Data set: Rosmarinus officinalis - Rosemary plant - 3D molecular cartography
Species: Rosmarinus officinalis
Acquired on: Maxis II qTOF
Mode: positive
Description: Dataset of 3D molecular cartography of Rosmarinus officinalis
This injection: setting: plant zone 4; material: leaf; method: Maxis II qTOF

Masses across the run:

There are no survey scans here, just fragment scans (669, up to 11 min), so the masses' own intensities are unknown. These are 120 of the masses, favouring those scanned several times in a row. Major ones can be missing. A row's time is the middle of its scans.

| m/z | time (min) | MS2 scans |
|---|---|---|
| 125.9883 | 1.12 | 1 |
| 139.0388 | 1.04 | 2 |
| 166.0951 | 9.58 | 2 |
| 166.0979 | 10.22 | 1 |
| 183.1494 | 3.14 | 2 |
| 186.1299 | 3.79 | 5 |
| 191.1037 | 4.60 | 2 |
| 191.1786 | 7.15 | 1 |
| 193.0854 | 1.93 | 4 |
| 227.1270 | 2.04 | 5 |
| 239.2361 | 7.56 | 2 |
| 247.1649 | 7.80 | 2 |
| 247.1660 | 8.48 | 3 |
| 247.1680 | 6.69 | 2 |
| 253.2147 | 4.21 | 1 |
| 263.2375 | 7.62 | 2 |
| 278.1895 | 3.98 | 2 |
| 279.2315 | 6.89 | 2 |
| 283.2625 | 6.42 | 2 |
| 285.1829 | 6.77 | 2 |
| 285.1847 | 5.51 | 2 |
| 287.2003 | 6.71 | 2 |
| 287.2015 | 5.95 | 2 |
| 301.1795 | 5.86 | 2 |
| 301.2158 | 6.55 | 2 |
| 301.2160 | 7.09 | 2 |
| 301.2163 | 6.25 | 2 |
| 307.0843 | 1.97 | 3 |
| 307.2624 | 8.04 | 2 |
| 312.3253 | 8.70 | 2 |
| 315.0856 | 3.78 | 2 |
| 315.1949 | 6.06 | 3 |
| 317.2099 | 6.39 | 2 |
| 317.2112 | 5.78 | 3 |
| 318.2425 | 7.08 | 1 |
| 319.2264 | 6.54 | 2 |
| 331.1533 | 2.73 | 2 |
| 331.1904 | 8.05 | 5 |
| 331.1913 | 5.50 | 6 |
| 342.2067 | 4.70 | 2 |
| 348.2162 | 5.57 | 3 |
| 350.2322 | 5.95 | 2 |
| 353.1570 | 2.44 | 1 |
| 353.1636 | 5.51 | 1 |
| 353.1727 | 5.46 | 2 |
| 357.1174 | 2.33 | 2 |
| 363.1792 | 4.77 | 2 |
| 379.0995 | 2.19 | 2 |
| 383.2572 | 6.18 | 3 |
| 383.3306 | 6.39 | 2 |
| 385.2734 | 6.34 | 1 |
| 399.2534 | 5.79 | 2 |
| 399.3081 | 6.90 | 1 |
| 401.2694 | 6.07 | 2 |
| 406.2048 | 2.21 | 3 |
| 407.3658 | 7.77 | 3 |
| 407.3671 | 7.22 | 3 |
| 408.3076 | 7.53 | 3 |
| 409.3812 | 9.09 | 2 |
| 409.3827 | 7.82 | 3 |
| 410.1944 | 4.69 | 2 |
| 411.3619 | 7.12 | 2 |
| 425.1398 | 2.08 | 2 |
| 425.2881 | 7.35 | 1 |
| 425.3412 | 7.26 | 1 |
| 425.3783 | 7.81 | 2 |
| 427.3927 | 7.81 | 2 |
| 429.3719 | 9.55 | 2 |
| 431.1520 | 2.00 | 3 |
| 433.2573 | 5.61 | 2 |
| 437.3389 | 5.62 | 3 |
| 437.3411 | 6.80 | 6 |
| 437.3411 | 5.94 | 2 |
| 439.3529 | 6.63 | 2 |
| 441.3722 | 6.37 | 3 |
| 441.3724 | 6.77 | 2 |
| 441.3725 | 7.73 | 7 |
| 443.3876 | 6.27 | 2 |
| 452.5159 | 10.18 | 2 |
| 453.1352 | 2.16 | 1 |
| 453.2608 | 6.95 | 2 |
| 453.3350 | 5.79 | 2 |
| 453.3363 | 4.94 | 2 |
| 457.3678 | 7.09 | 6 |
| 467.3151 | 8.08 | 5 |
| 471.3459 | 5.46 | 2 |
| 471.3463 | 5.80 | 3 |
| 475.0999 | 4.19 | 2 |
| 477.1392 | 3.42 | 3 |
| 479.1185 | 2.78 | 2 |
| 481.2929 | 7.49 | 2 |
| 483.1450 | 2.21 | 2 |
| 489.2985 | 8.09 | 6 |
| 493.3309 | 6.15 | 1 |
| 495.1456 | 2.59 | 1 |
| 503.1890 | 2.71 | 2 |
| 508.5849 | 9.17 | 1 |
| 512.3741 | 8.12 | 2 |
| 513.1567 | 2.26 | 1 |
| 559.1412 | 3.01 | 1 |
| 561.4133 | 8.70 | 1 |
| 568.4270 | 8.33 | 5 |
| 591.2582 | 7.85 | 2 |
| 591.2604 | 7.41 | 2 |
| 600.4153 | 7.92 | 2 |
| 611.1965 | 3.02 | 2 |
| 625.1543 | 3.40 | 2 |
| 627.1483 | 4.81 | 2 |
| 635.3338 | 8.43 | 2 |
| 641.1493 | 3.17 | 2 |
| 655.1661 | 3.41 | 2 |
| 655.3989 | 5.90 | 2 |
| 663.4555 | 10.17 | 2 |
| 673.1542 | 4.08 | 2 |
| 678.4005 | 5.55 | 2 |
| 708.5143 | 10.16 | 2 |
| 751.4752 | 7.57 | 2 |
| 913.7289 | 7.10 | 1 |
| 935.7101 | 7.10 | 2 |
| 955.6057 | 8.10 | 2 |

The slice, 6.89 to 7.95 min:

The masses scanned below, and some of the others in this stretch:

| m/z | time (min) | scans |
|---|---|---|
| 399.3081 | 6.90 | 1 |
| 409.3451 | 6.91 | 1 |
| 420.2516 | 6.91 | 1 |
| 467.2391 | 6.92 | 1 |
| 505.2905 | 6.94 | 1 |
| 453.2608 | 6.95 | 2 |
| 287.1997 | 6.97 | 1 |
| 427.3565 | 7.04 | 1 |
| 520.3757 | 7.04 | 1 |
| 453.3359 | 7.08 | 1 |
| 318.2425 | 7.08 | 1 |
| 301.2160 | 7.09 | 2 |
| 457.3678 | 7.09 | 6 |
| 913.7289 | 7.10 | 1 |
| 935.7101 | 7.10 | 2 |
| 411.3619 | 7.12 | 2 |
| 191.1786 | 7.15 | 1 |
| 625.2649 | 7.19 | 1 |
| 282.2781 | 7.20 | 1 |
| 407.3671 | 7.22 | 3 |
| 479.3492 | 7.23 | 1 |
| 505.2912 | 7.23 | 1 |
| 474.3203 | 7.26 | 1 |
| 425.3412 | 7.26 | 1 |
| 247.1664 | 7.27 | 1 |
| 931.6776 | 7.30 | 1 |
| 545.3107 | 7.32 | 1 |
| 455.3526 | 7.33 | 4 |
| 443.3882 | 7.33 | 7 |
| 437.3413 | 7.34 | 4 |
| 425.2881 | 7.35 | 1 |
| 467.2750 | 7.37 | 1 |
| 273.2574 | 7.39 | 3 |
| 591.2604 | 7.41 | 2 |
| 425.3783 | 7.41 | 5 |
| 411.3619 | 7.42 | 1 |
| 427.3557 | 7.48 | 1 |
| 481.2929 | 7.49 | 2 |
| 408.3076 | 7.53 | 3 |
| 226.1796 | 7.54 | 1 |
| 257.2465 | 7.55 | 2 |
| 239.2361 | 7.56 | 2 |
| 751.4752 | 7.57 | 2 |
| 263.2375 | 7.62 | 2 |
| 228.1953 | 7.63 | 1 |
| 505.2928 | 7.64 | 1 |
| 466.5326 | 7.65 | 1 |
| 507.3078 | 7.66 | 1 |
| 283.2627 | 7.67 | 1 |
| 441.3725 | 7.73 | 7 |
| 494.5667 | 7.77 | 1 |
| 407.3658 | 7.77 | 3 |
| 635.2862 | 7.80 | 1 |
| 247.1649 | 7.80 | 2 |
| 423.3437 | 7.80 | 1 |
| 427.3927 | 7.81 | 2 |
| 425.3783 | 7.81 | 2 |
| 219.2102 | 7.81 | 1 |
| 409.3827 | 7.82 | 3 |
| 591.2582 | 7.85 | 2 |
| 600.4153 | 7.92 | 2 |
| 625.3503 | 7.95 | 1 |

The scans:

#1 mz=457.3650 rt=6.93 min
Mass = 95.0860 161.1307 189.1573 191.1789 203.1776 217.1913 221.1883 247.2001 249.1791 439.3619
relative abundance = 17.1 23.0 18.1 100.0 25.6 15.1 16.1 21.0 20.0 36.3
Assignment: Ion formula C30H49O3+; adduct and structure open.

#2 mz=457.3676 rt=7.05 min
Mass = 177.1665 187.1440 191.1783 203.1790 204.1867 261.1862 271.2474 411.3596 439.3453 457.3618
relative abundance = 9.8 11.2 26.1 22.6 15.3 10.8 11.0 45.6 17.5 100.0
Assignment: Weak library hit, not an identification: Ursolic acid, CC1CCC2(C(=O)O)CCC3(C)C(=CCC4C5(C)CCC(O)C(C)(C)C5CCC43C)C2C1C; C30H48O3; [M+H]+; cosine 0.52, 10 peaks. Losses from the precursor: CH2O2 to 411.3596.

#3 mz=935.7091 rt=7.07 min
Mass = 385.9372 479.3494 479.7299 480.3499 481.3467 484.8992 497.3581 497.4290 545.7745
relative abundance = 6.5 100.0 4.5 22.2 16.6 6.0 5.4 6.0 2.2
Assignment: Ion formula C60H96NaO6+; adduct and structure open.
Fragment ions:
- 497.4290: C32H58NaO2+

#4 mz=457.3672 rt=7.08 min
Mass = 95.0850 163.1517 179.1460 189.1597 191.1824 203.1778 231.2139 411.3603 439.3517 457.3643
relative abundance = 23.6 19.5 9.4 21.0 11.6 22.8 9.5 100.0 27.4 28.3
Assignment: Ion formula C30H49O3+; adduct and structure open. A better scan would help confirm this.
Possible structures for C30H48O3 [M+H]+ (probability):
- Betulinic Acid, C=C(C)C1CCC2(C(=O)O)CCC3(C)C(CCC4C5(C)CCC(O)C(C)(C)C5CCC43C)C12, p=13%
- Ursolic acid, CC1CCC2(C(=O)O)CCC3(C)C(=CCC4C5(C)CCC(O)C(C)(C)C5CCC43C)C2C1C, p=3%
- not listed, p=84%
Fragment ions:
- 95.0850: C7H11+
- 203.1778: C15H23+
- 411.3603: C29H47O+ (CH2O2 lost)
- 457.3643: C30H49O3+ precursor

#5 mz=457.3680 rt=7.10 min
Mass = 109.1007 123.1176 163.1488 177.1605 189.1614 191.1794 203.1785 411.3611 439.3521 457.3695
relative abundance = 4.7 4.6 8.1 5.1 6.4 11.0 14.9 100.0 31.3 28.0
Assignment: C30H49O3+; most likely C30H48O3 as [M+H]+. No structure assigned.
Possible structures for C30H48O3 [M+H]+ (probability):
- Oleanolic acid, CC1(C)CCC2(C(=O)O)CCC3(C)C(=CCC4C5(C)CCC(O)C(C)(C)C5CCC43C)C2C1, p=26%
- Ursolic acid, CC1CCC2(C(=O)O)CCC3(C)C(=CCC4C5(C)CCC(O)C(C)(C)C5CCC43C)C2C1C, p=12%
- Betulinic Acid, C=C(C)C1CCC2(C(=O)O)CCC3(C)C(CCC4C5(C)CCC(O)C(C)(C)C5CCC43C)C12, p=10%
- 28-oxoallobetulin, CC1(C)CCC23CCC4(C)C(CCC5C6(C)CCC(O)C(C)(C)C6CCC54C)C2C1OC3=O, p=7%
- CC1C(=O)CCC2C1(C)CCC1C2(C)CCC2(C)C3CC(C)(C)CCC3(C(=O)O)CCC12C, p=5%
- not listed, p=40%
Fragment ions:
- 109.1007: C8H13+
- 123.1176: C9H15+
- 163.1488: C12H19+
- 191.1794: C14H23+
- 203.1785: C15H23+
- 411.3611: C29H47O+ (CH2O2 lost)
- 457.3695: C30H49O3+ precursor

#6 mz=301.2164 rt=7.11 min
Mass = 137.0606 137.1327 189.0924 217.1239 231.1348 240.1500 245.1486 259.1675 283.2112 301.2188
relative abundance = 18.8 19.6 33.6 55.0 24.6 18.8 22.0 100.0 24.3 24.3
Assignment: C20H29O2+; most likely C20H28O2 as [M+H]+. No structure assigned.

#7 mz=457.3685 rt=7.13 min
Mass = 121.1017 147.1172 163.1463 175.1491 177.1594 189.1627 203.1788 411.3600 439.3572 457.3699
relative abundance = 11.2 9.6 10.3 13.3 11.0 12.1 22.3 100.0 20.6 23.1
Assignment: Ion formula C30H49O3+; adduct and structure open.
Fragment ions:
- 121.1017: C9H13+
- 147.1172: C11H15+
- 175.1491: C13H19+
- 189.1627: C14H21+
- 203.1788: C15H23+
- 411.3600: C29H47O+ (CH2O2 lost)
- 439.3572: C30H47O2+ (H2O lost)
- 457.3699: C30H49O3+ precursor

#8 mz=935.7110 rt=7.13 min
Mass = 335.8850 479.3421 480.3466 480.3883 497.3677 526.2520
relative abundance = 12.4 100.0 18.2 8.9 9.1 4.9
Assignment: Elutes with scan 5, and the two masses fit one molecule, C30H48O3, as [M+H]+ there and [2M+Na]+ here. That would make the ion C60H96NaO6+.

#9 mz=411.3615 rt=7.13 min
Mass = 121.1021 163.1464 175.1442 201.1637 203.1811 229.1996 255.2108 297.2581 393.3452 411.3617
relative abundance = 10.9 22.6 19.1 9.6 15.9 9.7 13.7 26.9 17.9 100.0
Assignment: Ion formula C29H47O+; adduct and structure open. May be an in-source fragment.

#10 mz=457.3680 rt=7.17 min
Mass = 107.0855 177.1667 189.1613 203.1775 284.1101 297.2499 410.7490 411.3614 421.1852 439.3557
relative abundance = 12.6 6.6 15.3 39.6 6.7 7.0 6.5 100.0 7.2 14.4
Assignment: Ion formula C30H49O3+; adduct and structure open. A better scan would help confirm this.
Possible structures for C30H48O3 [M+H]+ (probability):
- Betulinic Acid, C=C(C)C1CCC2(C(=O)O)CCC3(C)C(CCC4C5(C)CCC(O)C(C)(C)C5CCC43C)C12, p=13%
- Ursolic acid, CC1CCC2(C(=O)O)CCC3(C)C(=CCC4C5(C)CCC(O)C(C)(C)C5CCC43C)C2C1C, p=3%
- not listed, p=84%
Fragment ions:
- 107.0855: C8H11+
- 203.1775: C15H23+
- 411.3614: C29H47O+ (CH2O2 lost)
- 439.3557: C30H47O2+ (H2O lost)

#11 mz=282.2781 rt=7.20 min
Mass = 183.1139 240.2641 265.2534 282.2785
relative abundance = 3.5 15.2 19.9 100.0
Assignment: Ion formula C18H36NO+; adduct and structure open.
Fragment ions:
- 265.2534: C18H33O+ (NH3 lost)
- 282.2785: C18H36NO+ precursor

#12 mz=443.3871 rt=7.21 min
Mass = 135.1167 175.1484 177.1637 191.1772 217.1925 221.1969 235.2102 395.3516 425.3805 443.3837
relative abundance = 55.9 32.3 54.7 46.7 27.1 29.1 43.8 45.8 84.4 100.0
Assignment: Ion formula C30H51O2+; adduct and structure open.

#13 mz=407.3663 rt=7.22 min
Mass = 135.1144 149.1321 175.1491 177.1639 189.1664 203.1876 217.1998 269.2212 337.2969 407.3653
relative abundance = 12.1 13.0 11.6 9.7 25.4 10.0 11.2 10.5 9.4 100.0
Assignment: Tentative composition C30H47+. A better scan would help confirm this.

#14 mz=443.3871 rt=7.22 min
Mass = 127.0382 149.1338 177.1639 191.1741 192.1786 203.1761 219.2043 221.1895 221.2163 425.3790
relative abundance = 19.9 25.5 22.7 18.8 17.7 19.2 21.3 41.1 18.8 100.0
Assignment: C30H51O2+; most likely C30H50O2 as [M+H]+. No structure assigned.

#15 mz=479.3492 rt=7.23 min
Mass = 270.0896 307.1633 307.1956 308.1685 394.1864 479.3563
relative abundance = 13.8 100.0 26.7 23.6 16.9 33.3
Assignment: Tentative composition C27H47N2O5+.
Fragment ions:
- 307.1633: C16H23N2O4+

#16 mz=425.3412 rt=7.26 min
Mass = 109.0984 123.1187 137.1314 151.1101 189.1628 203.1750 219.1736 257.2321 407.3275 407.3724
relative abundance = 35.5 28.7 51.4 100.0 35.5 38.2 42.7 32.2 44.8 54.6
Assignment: Ion formula C29H45O2+; adduct and structure open.

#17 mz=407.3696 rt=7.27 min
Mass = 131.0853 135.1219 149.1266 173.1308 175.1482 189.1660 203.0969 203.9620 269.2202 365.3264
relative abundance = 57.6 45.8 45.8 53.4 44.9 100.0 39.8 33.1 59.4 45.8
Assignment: Tentative composition C30H47+. A better scan would help confirm this.

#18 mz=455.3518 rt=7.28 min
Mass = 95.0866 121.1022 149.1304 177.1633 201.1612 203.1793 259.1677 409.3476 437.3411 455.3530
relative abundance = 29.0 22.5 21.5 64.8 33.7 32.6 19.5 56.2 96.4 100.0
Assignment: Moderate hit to Betulonic acid, C=C(C)C1CCC2(C(=O)O)CCC3(C)C(CCC4C5(C)CCC(=O)C(C)(C)C5CCC43C)C12; C30H46O3 as [M+H]+. The formula is firmer than the structure.
Fragment ions:
- 95.0866: C7H11+
- 121.1022: C9H13+
- 177.1633: C13H21+
- 203.1793: C15H23+
- 259.1677: C17H23O2+
- 409.3476: C29H45O+ (CH2O2 lost)
- 437.3411: C30H45O2+ (H2O lost)
- 455.3530: C30H47O3+ precursor

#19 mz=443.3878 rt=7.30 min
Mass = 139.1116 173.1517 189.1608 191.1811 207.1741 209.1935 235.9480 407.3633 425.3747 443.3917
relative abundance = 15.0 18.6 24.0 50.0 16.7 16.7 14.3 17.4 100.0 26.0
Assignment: Ion formula C30H51O2+; adduct and structure open. A better scan would help confirm this.

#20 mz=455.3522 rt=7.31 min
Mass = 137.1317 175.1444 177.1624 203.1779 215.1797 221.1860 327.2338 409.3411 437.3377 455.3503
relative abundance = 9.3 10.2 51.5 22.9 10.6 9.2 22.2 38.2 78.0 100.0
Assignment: Tentatively Betulonic acid, C=C(C)C1CCC2(C(=O)O)CCC3(C)C(CCC4C5(C)CCC(=O)C(C)(C)C5CCC43C)C12 (C30H46O3, [M+H]+).
Possible structures for C30H46O3 [M+H]+ (probability):
- Betulonic acid, C=C(C)C1CCC2(C(=O)O)CCC3(C)C(CCC4C5(C)CCC(=O)C(C)(C)C5CCC43C)C12, p=55%
- Ganoderic Acid Y, CC(=CCCC(C)C1CCC2(C)C3=CCC4C(C)(CCC(O)C4(C)C)C3=CCC12C)C(=O)O, p=14%
- 3alpha-hydroxyolean-11,13(18)-dien-28-oic acid, CC1(C)CCC2(C(=O)O)CCC3(C)C(=C2C1)C=CC1C2(C)CCC(O)C(C)(C)C2CCC13C, p=6%
- CC1CCC2(C(=O)O)CCC3(C)C(=CC=C4C5(C)CCC(O)C(C)(C)C5CCC43C)C2C1C, p=5%
- 9(11)-Dehydroglycyrrhetic acid, CC1(C(=O)O)CCC2(C)CCC3(C)C(=CC=C4C5(C)CCC(O)C(C)(C)C5CCC43C)C2C1, p=5%
- not listed, p=15%
Fragment ions:
- 137.1317: C10H17+
- 177.1624: C13H21+
- 203.1779: C15H23+
- 215.1797: C16H23+
- 327.2338: C22H31O2+
- 437.3377: C30H45O2+ (H2O lost)
- 455.3503: C30H47O3+ precursor

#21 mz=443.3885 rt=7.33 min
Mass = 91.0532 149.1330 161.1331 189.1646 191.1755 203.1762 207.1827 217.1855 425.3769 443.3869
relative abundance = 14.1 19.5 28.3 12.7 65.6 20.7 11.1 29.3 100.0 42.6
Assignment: C30H51O2+; most likely C30H50O2 as [M+H]+. No structure assigned.
Fragment ions:
- 91.0532: C7H7+
- 149.1330: C11H17+
- 161.1331: C12H17+
- 189.1646: C14H21+
- 425.3769: C30H49O+ (H2O lost)
- 443.3869: C30H51O2+ precursor

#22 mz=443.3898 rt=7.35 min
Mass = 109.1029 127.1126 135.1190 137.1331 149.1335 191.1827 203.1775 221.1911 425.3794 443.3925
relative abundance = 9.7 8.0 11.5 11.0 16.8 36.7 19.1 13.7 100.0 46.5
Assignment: Ion formula C30H51O2+; adduct and structure open.
Possible structures for C30H50O2 [M+H]+ (probability):
- Faradiol, CC1=CCC2(C)C(O)CC3(C)C(CCC4C5(C)CCC(O)C(C)(C)C5CCC43C)C2C1C, p=6%
- Masticadienediol, CC(=CCCC(C)C1CCC2(C)C3=CCC4C(C)(C)C(O)CCC4(C)C3CCC12C)CO, p=4%
- not listed, p=90%
Fragment ions:
- 127.1126: C8H15O+
- 137.1331: C10H17+
- 149.1335: C11H17+
- 203.1775: C15H23+
- 221.1911: C15H25O+
- 425.3794: C30H49O+ (H2O lost)
- 443.3925: C30H51O2+ precursor

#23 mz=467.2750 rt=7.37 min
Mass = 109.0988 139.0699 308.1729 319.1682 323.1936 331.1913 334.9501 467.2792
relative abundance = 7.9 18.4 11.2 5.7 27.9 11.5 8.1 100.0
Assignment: Tentative formulas, best first: C24H39N2O7+ 0.12.

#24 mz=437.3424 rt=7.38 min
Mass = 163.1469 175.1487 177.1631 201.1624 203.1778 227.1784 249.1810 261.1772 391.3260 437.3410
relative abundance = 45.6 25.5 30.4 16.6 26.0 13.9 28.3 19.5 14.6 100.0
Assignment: Elutes with scan 18, and together they fit one molecule, C30H46O3, as [M+H]+ there and [M+H-H2O]+ here. The ion is then C30H45O2+.
Fragment ions:
- 163.1469: C12H19+
- 175.1487: C13H19+
- 177.1631: C13H21+
- 201.1624: C15H21+
- 203.1778: C15H23+
- 227.1784: C17H23+
- 437.3410: C30H45O2+ precursor

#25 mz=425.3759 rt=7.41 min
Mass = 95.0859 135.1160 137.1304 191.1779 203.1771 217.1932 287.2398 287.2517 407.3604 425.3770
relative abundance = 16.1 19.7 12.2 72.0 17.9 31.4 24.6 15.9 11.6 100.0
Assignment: Elutes with scan 14, and together they fit one molecule, C30H50O2, as [M+H]+ there and [M+H-H2O]+ here. That would make the ion C30H49O+.
Fragment ions:
- 95.0859: C7H11+
- 135.1160: C10H15+
- 191.1779: C14H23+
- 217.1932: C16H25+
- 425.3770: C30H49O+ precursor

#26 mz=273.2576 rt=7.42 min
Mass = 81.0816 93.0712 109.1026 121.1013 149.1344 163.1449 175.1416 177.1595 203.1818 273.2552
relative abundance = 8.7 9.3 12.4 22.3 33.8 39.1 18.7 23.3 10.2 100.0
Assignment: Ion formula C20H33+; adduct and structure open.

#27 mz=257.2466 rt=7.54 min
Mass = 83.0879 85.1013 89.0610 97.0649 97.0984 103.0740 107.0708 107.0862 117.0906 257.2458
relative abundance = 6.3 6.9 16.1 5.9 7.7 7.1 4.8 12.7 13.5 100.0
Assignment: C16H33O2+; most likely C16H32O2 as [M+H]+. No structure assigned.

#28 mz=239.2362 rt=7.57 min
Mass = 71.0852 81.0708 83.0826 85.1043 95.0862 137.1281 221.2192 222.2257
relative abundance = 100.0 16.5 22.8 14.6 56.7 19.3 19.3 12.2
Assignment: Ion formula C16H31O+; adduct and structure open. A better scan would help confirm this.
Possible structures for C16H32O2 [M+H-H2O]+ (probability):
- Palmitic acid, CCCCCCCCCCCCCCCC(=O)O, p=25%
- not listed, p=75%
Fragment ions:
- 71.0852: C5H11+
- 81.0708: C6H9+
- 95.0862: C7H11+

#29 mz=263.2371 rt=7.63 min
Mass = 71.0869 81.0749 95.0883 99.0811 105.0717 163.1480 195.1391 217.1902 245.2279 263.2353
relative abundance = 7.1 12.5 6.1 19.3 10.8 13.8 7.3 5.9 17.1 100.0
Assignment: Tentative composition C18H31O+.

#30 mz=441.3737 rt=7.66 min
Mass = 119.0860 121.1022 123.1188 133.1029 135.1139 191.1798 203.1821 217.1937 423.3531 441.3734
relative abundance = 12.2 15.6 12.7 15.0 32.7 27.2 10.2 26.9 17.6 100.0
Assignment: Ion formula C30H49O2+; adduct and structure open.

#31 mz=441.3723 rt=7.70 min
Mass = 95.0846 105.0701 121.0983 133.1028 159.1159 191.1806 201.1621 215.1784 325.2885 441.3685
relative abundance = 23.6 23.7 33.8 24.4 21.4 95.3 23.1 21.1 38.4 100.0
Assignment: Ion formula C30H49O2+; adduct and structure open.
Fragment ions:
- 95.0846: C7H11+
- 105.0701: C8H9+
- 159.1159: C12H15+
- 191.1806: C14H23+
- 201.1621: C15H21+
- 215.1784: C16H23+
- 325.2885: C24H37+
- 441.3685: C30H49O2+ precursor

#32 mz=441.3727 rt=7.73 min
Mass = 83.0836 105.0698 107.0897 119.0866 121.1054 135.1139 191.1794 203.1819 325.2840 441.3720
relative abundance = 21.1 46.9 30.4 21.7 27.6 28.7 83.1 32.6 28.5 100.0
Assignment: Ion formula C30H49O2+; adduct and structure open.

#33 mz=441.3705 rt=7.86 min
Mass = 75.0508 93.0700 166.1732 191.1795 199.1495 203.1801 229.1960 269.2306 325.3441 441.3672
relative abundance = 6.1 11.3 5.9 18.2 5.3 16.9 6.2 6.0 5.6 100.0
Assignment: Tentative formulas, best first: C25H49N2O4+ 0.31. Small ions: 93.0700 C7H9+.

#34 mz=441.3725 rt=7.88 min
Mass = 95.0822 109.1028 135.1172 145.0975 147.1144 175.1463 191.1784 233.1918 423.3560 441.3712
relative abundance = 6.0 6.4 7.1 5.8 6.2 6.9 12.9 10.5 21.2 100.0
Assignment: Ion formula C30H49O2+; adduct and structure open.

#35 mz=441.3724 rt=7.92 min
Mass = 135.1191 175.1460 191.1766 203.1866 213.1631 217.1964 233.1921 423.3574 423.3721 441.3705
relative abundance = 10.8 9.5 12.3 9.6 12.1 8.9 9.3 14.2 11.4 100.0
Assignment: Tentative composition C30H49O2+. A better scan would help confirm this.

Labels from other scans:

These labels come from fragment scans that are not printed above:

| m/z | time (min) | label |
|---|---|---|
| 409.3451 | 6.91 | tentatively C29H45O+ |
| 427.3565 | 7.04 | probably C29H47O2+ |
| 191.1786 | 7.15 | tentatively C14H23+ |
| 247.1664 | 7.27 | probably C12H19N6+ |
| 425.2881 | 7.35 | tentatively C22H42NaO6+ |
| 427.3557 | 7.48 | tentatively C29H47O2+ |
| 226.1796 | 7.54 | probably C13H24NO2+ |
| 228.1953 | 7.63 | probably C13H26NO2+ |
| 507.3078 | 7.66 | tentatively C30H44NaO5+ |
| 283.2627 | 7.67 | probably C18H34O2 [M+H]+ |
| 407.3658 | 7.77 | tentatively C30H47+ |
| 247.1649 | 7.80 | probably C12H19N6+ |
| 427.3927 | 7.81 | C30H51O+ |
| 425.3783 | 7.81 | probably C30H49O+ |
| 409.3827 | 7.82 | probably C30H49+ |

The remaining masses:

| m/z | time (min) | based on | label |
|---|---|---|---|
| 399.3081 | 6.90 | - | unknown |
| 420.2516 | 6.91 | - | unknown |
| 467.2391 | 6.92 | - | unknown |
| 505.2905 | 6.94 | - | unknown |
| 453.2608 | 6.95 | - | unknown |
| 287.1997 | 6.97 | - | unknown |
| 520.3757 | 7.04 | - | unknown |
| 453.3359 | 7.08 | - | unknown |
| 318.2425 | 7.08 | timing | probably [M+NH4]+ of the molecule that gives 301.2160 (C20H28O2) |
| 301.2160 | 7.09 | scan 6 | probably C20H28O2 [M+H]+ |
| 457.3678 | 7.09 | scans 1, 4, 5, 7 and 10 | probably C30H48O3 [M+H]+ |
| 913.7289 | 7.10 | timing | probably [2M+H]+ of the molecule that gives 457.3678 (C30H48O3) |
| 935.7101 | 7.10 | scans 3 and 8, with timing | probably [2M+Na]+ of the molecule that gives 457.3678 (C30H48O3) |
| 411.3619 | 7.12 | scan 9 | probably C29H47O+ |
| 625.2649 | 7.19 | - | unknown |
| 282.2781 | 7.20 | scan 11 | C18H36NO+ |
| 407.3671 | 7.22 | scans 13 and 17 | tentatively C30H47+ |
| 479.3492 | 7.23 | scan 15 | tentatively C27H47N2O5+ |
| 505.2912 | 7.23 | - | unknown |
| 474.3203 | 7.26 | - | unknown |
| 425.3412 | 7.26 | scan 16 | probably C29H45O2+ |
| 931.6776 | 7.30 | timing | probably [2M+Na]+ of the molecule that gives 455.3526 (tentatively Betulonic acid or an isomer) |
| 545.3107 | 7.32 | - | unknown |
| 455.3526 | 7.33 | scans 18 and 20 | tentatively Betulonic acid or an isomer, C30H46O3 [M+H]+ |
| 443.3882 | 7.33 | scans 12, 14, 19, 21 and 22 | probably C30H50O2 [M+H]+ |
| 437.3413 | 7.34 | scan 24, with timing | probably [M+H-H2O]+ of the molecule that gives 455.3526 (tentatively Betulonic acid or an isomer) |
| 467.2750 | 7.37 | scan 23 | unknown |
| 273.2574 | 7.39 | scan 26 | probably C20H33+ |
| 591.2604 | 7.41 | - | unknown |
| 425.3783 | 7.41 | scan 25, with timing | probably [M+H-H2O]+ of the molecule that gives 443.3882 (C30H50O2) |
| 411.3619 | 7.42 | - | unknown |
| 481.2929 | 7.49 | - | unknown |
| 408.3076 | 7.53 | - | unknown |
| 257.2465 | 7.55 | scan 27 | probably C16H32O2 [M+H]+ |
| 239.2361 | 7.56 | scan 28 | probably C16H31O+ |
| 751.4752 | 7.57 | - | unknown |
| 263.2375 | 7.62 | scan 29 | tentatively C18H31O+ |
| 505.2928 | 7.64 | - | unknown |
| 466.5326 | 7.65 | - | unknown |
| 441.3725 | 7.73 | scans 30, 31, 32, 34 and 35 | probably C30H49O2+ |
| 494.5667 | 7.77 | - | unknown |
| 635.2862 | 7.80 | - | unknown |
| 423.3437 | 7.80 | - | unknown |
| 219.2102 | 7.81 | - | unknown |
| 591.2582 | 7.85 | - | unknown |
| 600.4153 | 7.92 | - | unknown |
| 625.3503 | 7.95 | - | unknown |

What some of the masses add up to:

- At 7.09 min, 2 masses probably come from one molecule, C20H28O2: 301.2160 [M+H]+ and 318.2425 [M+NH4]+.
- At 7.09 min, 3 masses probably come from one molecule, C30H48O3: 457.3678 [M+H]+, 913.7289 [2M+H]+ and 935.7101 [2M+Na]+.
- At 7.33 min, 3 masses probably come from one molecule, tentatively Betulonic acid or an isomer (C30H46O3): 455.3526 [M+H]+, 437.3413 [M+H-H2O]+ and 931.6776 [2M+Na]+.
- At 7.33 min, 2 masses probably come from one molecule, C30H50O2: 443.3882 [M+H]+ and 425.3783 [M+H-H2O]+.